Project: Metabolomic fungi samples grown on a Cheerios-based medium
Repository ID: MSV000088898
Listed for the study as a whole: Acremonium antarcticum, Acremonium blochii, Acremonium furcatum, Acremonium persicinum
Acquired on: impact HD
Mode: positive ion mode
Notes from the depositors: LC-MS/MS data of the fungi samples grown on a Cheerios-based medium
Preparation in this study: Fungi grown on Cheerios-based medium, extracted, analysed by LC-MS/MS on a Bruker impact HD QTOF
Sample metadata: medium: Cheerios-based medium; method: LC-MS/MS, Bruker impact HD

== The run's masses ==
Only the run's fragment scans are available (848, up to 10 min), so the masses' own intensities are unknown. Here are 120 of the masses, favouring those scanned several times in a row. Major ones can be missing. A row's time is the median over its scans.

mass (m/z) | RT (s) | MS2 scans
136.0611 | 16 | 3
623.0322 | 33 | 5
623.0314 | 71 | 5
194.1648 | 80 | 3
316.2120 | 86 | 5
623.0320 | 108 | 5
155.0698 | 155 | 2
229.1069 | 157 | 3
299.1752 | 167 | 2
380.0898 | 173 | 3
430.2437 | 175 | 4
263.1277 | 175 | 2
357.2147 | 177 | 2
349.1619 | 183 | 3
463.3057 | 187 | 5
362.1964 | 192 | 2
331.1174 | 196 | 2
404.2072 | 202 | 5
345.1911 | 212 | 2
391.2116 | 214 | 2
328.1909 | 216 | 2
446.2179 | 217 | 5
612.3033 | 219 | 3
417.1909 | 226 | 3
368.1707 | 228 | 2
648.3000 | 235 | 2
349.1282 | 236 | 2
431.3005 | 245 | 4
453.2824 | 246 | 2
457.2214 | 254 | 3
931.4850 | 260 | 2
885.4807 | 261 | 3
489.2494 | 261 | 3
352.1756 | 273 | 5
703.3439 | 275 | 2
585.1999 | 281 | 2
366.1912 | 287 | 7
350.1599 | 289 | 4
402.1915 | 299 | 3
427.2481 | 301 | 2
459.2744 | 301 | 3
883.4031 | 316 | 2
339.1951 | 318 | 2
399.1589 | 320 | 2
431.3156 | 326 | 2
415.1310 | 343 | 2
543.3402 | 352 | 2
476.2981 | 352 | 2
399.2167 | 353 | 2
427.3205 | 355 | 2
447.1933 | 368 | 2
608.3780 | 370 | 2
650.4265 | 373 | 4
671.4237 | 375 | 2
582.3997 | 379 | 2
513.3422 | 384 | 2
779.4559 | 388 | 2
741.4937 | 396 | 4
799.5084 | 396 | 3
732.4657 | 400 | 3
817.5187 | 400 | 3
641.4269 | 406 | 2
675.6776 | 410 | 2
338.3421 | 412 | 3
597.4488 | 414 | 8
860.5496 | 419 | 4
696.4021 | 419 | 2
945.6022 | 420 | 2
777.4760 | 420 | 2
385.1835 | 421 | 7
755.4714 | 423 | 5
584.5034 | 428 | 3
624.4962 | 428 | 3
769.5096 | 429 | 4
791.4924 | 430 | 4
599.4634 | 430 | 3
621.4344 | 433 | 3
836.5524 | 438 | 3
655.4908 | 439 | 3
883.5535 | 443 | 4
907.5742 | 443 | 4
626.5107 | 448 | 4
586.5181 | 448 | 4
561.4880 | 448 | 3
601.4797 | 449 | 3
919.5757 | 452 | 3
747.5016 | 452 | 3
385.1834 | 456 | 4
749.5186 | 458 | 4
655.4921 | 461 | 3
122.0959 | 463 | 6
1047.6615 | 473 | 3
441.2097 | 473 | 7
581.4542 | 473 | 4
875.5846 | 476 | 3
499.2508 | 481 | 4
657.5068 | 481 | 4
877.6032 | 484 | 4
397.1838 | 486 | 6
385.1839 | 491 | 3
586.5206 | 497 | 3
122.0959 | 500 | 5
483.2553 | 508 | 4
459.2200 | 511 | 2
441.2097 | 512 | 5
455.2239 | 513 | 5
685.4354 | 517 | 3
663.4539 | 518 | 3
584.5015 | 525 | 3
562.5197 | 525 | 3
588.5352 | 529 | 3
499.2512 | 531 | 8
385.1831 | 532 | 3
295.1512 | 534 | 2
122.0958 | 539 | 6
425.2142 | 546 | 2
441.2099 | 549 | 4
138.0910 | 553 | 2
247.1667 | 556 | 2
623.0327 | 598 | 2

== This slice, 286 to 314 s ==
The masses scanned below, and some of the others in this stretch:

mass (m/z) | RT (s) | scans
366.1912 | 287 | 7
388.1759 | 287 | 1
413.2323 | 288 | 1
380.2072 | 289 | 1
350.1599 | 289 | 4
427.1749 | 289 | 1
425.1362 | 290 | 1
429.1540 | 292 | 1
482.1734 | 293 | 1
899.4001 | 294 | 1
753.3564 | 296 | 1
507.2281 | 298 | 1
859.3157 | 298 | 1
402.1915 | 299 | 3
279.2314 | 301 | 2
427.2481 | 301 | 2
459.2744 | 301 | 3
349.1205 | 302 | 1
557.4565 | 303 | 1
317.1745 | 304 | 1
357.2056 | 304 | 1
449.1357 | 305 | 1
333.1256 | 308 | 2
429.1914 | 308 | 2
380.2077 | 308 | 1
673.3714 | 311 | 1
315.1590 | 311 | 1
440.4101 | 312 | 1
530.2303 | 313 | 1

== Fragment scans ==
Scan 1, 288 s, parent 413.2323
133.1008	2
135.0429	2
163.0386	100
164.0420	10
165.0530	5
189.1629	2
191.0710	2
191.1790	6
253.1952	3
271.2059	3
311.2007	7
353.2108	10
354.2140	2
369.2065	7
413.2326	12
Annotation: Tentatively Stachybotrysin B, CC(=O)OC1CCC2(C)C(CCC(C)C23Cc2c(O)cc(CO)c(C=O)c2O3)C1(C)C or a related isomer (C25H34O6, [M+H-H2O]+).
Peaks:
  163.0386 C9H7O3+
  165.0530 C9H9O3+
  191.1790 C14H23+
  311.2007 C21H27O2+
  353.2108 C23H29O3+ (loss of C2H4O2)
  413.2326 C25H33O5+ precursor
Ranked candidates for C25H34O6 [M+H-H2O]+:
  Stachybotrysin B, CC(=O)OC1CCC2(C)C(CCC(C)C23Cc2c(O)cc(CO)c(C=O)c2O3)C1(C)C: 6%
  Myrothecisin C, CC(=O)OC1CC=C2C(CCC(C)C2(C)Cc2c(O)cc(CO)c(C=O)c2O)C1(C)C: 5%
  none of these: 89%

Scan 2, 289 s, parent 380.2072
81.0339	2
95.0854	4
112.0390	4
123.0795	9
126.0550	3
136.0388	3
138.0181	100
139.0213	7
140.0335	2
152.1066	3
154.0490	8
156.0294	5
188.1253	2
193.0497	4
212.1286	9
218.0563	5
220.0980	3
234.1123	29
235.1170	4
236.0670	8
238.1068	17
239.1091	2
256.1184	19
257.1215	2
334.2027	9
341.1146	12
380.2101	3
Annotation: Likely formula C20H29NO6 ([M+H]+, ion C20H30NO6+).
Peaks:
  95.0854 C7H11+
  112.0390 C5H6NO2+
  123.0795 C8H11O+
  138.0181 C6H4NO3+
  154.0490 C7H8NO3+
  156.0294 C6H6NO4+
  234.1123 C13H16NO3+
  238.1068 C12H16NO4+
Ranked candidates for C20H29NO6 [M+H]+:
  Homoharzianic acid, CCCC=CC=CC(O)=C1C(=O)C(CC(O)(C(=O)O)C(C)CC)N(C)C1=O: 23%
  none of these: 77%

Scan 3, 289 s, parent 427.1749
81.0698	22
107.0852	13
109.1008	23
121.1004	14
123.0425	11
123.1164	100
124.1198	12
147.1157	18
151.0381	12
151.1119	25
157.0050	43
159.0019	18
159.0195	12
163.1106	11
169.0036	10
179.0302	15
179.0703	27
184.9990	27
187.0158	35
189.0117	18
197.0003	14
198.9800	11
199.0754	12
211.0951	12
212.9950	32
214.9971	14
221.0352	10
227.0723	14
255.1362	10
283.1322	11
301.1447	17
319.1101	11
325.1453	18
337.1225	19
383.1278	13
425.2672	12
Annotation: Best ion formula, uncertain: C24H27O7+. This ion alone may not settle the call.
Peaks:
  81.0698 C6H9+
  107.0852 C8H11+
  109.1008 C8H13+
  121.1004 C9H13+
  123.1164 C9H15+
  147.1157 C11H15+
  151.0381 C8H7O3+
  151.1119 C10H15O+
  163.1106 C11H15O+
  179.0703 C10H11O3+
  199.0754 C13H11O2+
  211.0951 C11H15O4+
  255.1362 C17H19O2+
  283.1322 C18H19O3+
  337.1225 C24H17O2+

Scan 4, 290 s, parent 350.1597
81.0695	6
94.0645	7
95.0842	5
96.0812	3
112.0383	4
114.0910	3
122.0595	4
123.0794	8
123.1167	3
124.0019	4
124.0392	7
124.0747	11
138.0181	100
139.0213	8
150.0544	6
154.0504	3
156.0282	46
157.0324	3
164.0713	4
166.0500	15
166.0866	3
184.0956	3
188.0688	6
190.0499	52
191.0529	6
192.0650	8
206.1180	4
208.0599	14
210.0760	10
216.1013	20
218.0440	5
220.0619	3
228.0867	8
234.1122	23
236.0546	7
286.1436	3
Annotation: Likely formula C18H23NO6 ([M+H]+, ion C18H24NO6+).
Peaks:
  81.0695 C6H9+
  94.0645 C6H8N+
  95.0842 C7H11+
  112.0383 C5H6NO2+
  122.0595 C7H8NO+
  123.0794 C8H11O+
  124.0392 C6H6NO2+
  124.0747 C7H10NO+
  138.0181 C6H4NO3+
  150.0544 C8H8NO2+
  156.0282 C6H6NO4+
  166.0500 C8H8NO3+
  190.0499 C10H8NO3+
  192.0650 C10H10NO3+
  208.0599 C10H10NO4+
  210.0760 C10H12NO4+
  216.1013 C13H14NO2+
  218.0440 C11H8NO4+
  228.0867 C10H14NO5+
  234.1122 C13H16NO3+
  236.0546 C11H10NO5+

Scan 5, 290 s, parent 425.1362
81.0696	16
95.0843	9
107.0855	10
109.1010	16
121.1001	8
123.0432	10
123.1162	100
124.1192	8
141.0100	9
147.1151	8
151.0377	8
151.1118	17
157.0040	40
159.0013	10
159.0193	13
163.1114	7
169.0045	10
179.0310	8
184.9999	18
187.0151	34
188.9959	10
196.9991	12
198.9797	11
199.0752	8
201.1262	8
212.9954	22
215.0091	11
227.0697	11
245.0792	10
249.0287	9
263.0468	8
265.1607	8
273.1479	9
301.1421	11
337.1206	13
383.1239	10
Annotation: Precursor loses C2H2O to 383.1239. Small ions: 163.1114 C11H15O+, 151.1118 C10H15O+, 123.1162 C9H15+, 121.1001 C9H13+, 109.1010 C8H13+, 107.0855 C8H11+, 81.0696 C6H9+.

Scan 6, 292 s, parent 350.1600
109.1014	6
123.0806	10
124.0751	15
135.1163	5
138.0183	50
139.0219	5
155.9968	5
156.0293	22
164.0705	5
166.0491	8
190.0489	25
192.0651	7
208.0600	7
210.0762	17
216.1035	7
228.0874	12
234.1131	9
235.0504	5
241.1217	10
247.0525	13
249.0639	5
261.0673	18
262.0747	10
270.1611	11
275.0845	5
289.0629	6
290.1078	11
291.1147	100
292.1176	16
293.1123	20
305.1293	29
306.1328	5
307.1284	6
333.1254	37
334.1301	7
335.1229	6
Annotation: Best ion formula, uncertain: C18H24NO6+. Some main peaks are unassigned, so the spectrum may be mixed.

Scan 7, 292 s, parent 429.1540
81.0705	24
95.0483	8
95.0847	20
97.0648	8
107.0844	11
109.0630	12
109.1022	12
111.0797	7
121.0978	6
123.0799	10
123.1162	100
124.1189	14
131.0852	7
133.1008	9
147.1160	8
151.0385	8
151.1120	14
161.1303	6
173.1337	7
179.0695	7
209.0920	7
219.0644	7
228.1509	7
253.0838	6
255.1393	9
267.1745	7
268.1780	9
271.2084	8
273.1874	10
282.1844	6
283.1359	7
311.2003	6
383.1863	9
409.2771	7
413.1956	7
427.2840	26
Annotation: Small ions: 147.1160 C11H15+, 133.1008 C10H13+, 131.0852 C10H11+, 123.1162 C9H15+, 123.0799 C8H11O+, 107.0844 C8H11+, 97.0648 C6H9O+, 95.0847 C7H11+.

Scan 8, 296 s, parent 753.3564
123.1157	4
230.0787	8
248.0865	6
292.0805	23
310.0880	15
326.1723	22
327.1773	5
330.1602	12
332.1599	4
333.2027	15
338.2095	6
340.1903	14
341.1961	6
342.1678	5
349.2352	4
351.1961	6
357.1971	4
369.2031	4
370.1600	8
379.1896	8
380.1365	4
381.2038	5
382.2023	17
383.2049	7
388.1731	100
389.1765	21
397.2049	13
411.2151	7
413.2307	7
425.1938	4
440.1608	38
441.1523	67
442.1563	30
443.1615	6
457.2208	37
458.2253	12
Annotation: Likely formula C19H27NO6 ([2M+Na]+, ion C38H54N2NaO12+). This ion alone may not settle the call.
Peaks:
  123.1157 C9H15+
  230.0787 C11H13NNaO3+
  292.0805 C14H14NO6+
  310.0880 C12H17NNaO7+
  330.1602 C23H22O2+•
  332.1599 C20H23NNaO2+
  333.2027 C18H30NaO4+
  338.2095 C22H28NO2+
  340.1903 C21H26NO3+
  357.1971 C15H30N2NaO6+
  370.1600 C19H25NNaO5+
  379.1896 C24H27O4+
  382.2023 C26H26N2O+•
  397.2049 C17H33O10+
  411.2151 C25H31O5+
  413.2307 C25H33O5+
  425.1938 C25H29O6+
  457.2208 C26H33O7+

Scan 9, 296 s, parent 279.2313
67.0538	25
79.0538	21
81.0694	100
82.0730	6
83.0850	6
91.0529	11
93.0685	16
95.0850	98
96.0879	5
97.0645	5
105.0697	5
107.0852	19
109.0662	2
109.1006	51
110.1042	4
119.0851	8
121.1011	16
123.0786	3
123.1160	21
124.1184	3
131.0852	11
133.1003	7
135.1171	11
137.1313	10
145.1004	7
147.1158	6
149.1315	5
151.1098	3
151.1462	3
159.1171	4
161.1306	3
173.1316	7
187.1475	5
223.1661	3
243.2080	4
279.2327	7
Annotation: C18H30O2, seen as [M+H]+: FA 18:3. Double-bond position and branching are not determined. Compound class: fatty acid.
Peaks:
  67.0538 C5H7+
  79.0538 C6H7+
  81.0694 C6H9+
  83.0850 C6H11+
  91.0529 C7H7+
  95.0850 C7H11+
  97.0645 C6H9O+
  105.0697 C8H9+
  107.0852 C8H11+
  109.1006 C8H13+
  119.0851 C9H11+
  121.1011 C9H13+
  123.1160 C9H15+
  131.0852 C10H11+
  133.1003 C10H13+
  135.1171 C10H15+
  137.1313 C10H17+
  145.1004 C11H13+
  147.1158 C11H15+
  149.1315 C11H17+
  279.2327 C18H31O2+ precursor

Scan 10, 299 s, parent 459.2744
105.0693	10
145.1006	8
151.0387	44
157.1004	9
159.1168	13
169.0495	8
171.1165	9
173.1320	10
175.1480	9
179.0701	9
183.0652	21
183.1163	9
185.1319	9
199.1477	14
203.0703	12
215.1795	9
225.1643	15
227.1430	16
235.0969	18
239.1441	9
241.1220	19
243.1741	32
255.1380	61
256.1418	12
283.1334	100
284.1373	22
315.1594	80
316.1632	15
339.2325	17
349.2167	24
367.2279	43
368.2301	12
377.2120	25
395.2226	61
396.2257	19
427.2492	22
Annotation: Small ions: 173.1320 C13H17+, 171.1165 C13H15+, 159.1168 C12H15+, 157.1004 C12H13+, 145.1006 C11H13+, 105.0693 C8H9+.

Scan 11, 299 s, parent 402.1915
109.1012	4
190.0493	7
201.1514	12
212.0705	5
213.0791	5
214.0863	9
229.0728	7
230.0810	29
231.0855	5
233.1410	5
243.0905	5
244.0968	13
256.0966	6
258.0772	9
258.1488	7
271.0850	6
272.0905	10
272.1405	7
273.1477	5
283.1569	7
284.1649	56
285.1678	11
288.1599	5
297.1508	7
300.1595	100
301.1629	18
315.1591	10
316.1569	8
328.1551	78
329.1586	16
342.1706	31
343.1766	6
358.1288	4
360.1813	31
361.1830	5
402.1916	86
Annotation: Likely formula C22H27NO6 ([M+H]+, ion C22H28NO6+).

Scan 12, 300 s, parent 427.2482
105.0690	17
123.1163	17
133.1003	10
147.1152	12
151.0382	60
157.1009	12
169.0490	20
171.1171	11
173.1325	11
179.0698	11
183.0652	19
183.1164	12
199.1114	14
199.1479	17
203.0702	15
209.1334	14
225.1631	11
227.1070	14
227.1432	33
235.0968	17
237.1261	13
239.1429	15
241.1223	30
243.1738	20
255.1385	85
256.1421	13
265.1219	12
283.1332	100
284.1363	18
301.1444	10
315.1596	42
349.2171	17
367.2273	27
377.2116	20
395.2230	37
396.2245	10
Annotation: Small ions: 173.1325 C13H17+, 157.1009 C12H13+, 133.1003 C10H13+, 123.1163 C9H15+, 105.0690 C8H9+.

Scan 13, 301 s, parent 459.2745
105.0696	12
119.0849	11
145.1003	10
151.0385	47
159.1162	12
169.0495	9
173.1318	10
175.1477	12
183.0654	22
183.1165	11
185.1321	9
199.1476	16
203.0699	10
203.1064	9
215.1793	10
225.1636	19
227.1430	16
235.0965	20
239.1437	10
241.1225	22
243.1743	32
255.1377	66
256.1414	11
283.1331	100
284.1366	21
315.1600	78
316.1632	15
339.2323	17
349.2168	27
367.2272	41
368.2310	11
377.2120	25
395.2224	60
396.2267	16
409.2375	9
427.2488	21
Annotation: Small ions: 173.1318 C13H17+, 159.1162 C12H15+, 145.1003 C11H13+, 119.0849 C9H11+, 105.0696 C8H9+.

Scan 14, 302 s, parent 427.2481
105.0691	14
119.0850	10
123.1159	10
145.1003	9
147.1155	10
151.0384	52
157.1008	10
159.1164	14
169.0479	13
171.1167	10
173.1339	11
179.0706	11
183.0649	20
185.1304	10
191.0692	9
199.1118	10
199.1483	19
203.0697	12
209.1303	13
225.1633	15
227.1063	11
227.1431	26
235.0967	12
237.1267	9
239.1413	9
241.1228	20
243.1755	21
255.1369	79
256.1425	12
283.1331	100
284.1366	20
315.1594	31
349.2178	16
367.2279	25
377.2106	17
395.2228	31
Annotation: Best ion formula, uncertain: C26H35O5+.
Peaks:
  105.0691 C8H9+
  119.0850 C9H11+
  123.1159 C9H15+
  145.1003 C11H13+
  147.1155 C11H15+
  151.0384 C8H7O3+
  157.1008 C12H13+
  159.1164 C12H15+
  169.0479 C8H9O4+
  171.1167 C13H15+
  183.0649 C9H11O4+
  191.0692 C11H11O3+
  199.1118 C14H15O+
  199.1483 C15H19+
  203.0697 C12H11O3+
  225.1633 C17H21+
  227.1063 C15H15O2+
  227.1431 C16H19O+
  237.1267 C17H17O+
  239.1413 C17H19O+
  255.1369 C17H19O2+
  283.1331 C18H19O3+
  377.2106 C25H29O3+

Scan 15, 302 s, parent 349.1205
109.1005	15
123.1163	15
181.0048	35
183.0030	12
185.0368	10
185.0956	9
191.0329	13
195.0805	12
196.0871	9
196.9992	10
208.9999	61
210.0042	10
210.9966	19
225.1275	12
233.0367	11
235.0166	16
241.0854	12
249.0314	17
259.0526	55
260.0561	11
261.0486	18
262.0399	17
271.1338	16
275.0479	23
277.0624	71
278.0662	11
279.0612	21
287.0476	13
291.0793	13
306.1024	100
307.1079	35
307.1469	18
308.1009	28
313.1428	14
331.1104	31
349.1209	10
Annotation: Precursor loses HCl to 313.1428. Small ions: 123.1163 C9H15+, 109.1005 C8H13+.

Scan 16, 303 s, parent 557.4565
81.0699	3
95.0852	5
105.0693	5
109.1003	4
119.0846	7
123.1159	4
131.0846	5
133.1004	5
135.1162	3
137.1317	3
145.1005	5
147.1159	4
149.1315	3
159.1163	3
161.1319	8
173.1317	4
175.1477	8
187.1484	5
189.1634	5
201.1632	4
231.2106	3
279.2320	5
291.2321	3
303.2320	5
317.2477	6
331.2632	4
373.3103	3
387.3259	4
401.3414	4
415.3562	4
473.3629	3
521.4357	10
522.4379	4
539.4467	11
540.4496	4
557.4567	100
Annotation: Appears at about the same time as scan 9, and together they fit one molecule, C18H30O2, as [M+H]+ there and [2M+H]+ here. So this ion is probably C36H61O4+.
Peaks:
  81.0699 C6H9+
  95.0852 C7H11+
  105.0693 C8H9+
  109.1003 C8H13+
  119.0846 C9H11+
  123.1159 C9H15+
  131.0846 C10H11+
  133.1004 C10H13+
  135.1162 C10H15+
  137.1317 C10H17+
  145.1005 C11H13+
  147.1159 C11H15+
  149.1315 C11H17+
  159.1163 C12H15+
  161.1319 C12H17+
  173.1317 C13H17+
  175.1477 C13H19+
  187.1484 C14H19+
  189.1634 C14H21+
  201.1632 C15H21+
  231.2106 C17H27+
  279.2320 C18H31O2+
  303.2320 C20H31O2+
  317.2477 C21H33O2+
  331.2632 C22H35O2+
  373.3103 C25H41O2+
  387.3259 C26H43O2+
  401.3414 C27H45O2+
  415.3562 C28H47O2+
  473.3629 C30H49O4+ (loss of C6H12)
  521.4357 C36H57O2+ (loss of 2 H2O)
  557.4567 C36H61O4+ precursor

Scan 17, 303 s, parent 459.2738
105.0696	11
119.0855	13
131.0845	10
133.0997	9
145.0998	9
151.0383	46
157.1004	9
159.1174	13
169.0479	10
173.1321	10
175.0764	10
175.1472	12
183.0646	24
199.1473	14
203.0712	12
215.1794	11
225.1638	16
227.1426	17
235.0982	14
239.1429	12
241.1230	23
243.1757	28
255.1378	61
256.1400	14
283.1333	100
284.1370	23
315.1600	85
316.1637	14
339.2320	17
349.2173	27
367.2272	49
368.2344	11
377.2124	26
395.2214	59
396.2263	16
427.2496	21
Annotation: Small ions: 173.1321 C13H17+, 157.1004 C12H13+, 145.0998 C11H13+, 131.0845 C10H11+, 119.0855 C9H11+, 105.0696 C8H9+.

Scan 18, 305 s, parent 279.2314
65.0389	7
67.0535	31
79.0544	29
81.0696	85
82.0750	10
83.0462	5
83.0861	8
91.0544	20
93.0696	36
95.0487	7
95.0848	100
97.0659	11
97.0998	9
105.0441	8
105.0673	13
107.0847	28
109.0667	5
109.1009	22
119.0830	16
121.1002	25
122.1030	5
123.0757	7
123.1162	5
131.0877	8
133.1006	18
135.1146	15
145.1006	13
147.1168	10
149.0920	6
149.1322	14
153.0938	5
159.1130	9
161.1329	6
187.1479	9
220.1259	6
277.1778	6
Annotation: Composition C18H31O2+; not identified further. Class: Fatty Acyls.
Peaks:
  65.0389 C5H5+
  67.0535 C5H7+
  79.0544 C6H7+
  81.0696 C6H9+
  83.0861 C6H11+
  91.0544 C7H7+
  93.0696 C7H9+
  95.0487 C6H7O+
  95.0848 C7H11+
  107.0847 C8H11+
  109.1009 C8H13+
  121.1002 C9H13+
  123.1162 C9H15+
  133.1006 C10H13+
  145.1006 C11H13+
  147.1168 C11H15+
  149.1322 C11H17+

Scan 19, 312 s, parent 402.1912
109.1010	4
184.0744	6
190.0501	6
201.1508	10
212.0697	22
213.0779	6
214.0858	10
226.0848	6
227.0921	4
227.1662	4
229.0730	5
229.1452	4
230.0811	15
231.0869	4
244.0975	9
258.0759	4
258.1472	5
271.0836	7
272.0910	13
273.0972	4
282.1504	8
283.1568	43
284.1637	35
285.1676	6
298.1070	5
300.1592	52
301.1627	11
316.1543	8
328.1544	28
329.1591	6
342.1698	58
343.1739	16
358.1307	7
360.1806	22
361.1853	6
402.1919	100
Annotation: Best ion formula, uncertain: C22H28NO6+.
Peaks:
  109.1010 C8H13+
  201.1508 C14H19N+•
  212.0697 C13H10NO2+
  214.0858 C13H12NO2+
  226.0848 C14H12NO2+
  230.0811 C13H12NO3+
  258.0759 C14H12NO4+
  258.1472 C16H20NO2+
  271.0836 C15H13NO4+•
  272.0910 C15H14NO4+
  283.1568 C18H21NO2+•
  284.1637 C18H22NO2+
  298.1070 C17H16NO4+
  300.1592 C18H22NO3+
  316.1543 C18H22NO4+ (loss of C4H6O2)
  328.1544 C19H22NO4+ (loss of C3H6O2)
  342.1698 C20H24NO4+ (loss of C2H4O2)
  360.1806 C20H26NO5+ (loss of C2H2O)
  402.1919 C22H28NO6+ precursor
Ranked candidates for C22H27NO6 [M+H]+:
  CCC(C)C=C(C)C=Cc1cc2c(cn1)C(=O)C(C)(OC(C)=O)C2(O)C(=O)OC: 20%
  CCC(C)C=C(C)C=Cc1cc2c(cn1)C(=O)C(C)(O)C2(OC(C)=O)C(=O)OC (in silico): 3%
  COc1ccc2c3c1OC1C(OC(C)=O)CCC4(OC(C)=O)C(C2)N(C)CCC314: 3%
  none of these: 74%

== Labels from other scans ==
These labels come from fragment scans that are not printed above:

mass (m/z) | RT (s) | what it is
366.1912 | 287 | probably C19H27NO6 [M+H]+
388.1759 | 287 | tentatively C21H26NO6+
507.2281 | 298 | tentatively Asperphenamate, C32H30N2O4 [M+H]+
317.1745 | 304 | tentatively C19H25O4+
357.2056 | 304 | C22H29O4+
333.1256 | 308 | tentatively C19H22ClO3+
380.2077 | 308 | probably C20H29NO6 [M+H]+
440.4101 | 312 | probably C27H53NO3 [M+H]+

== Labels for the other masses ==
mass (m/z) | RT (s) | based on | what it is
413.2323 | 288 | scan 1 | tentatively Stachybotrysin B or an isomer, C25H34O6 [M+H-H2O]+
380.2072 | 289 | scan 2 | probably C20H29NO6 [M+H]+
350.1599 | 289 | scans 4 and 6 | probably C18H23NO6 [M+H]+
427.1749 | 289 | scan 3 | tentatively C24H27O7+
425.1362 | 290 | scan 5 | not assigned
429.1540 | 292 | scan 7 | not assigned
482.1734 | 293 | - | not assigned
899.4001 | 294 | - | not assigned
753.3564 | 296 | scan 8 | probably C19H27NO6 [2M+Na]+
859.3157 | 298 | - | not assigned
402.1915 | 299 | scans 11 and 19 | probably C22H27NO6 [M+H]+
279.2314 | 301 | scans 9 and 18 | putatively FA 18:3, C18H30O2 [M+H]+
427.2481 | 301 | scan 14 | tentatively C26H35O5+
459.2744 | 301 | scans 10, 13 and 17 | not assigned
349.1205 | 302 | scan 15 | not assigned
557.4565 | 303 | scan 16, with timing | probably [2M+H]+ of the molecule that gives 279.2314 (putatively FA 18:3)
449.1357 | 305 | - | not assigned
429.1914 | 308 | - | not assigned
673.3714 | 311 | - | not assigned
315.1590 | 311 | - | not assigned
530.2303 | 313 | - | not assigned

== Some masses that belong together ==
- At 301 s, 2 masses probably come from one molecule, putatively FA 18:3 (C18H30O2): 279.2314 [M+H]+ and 557.4565 [2M+H]+.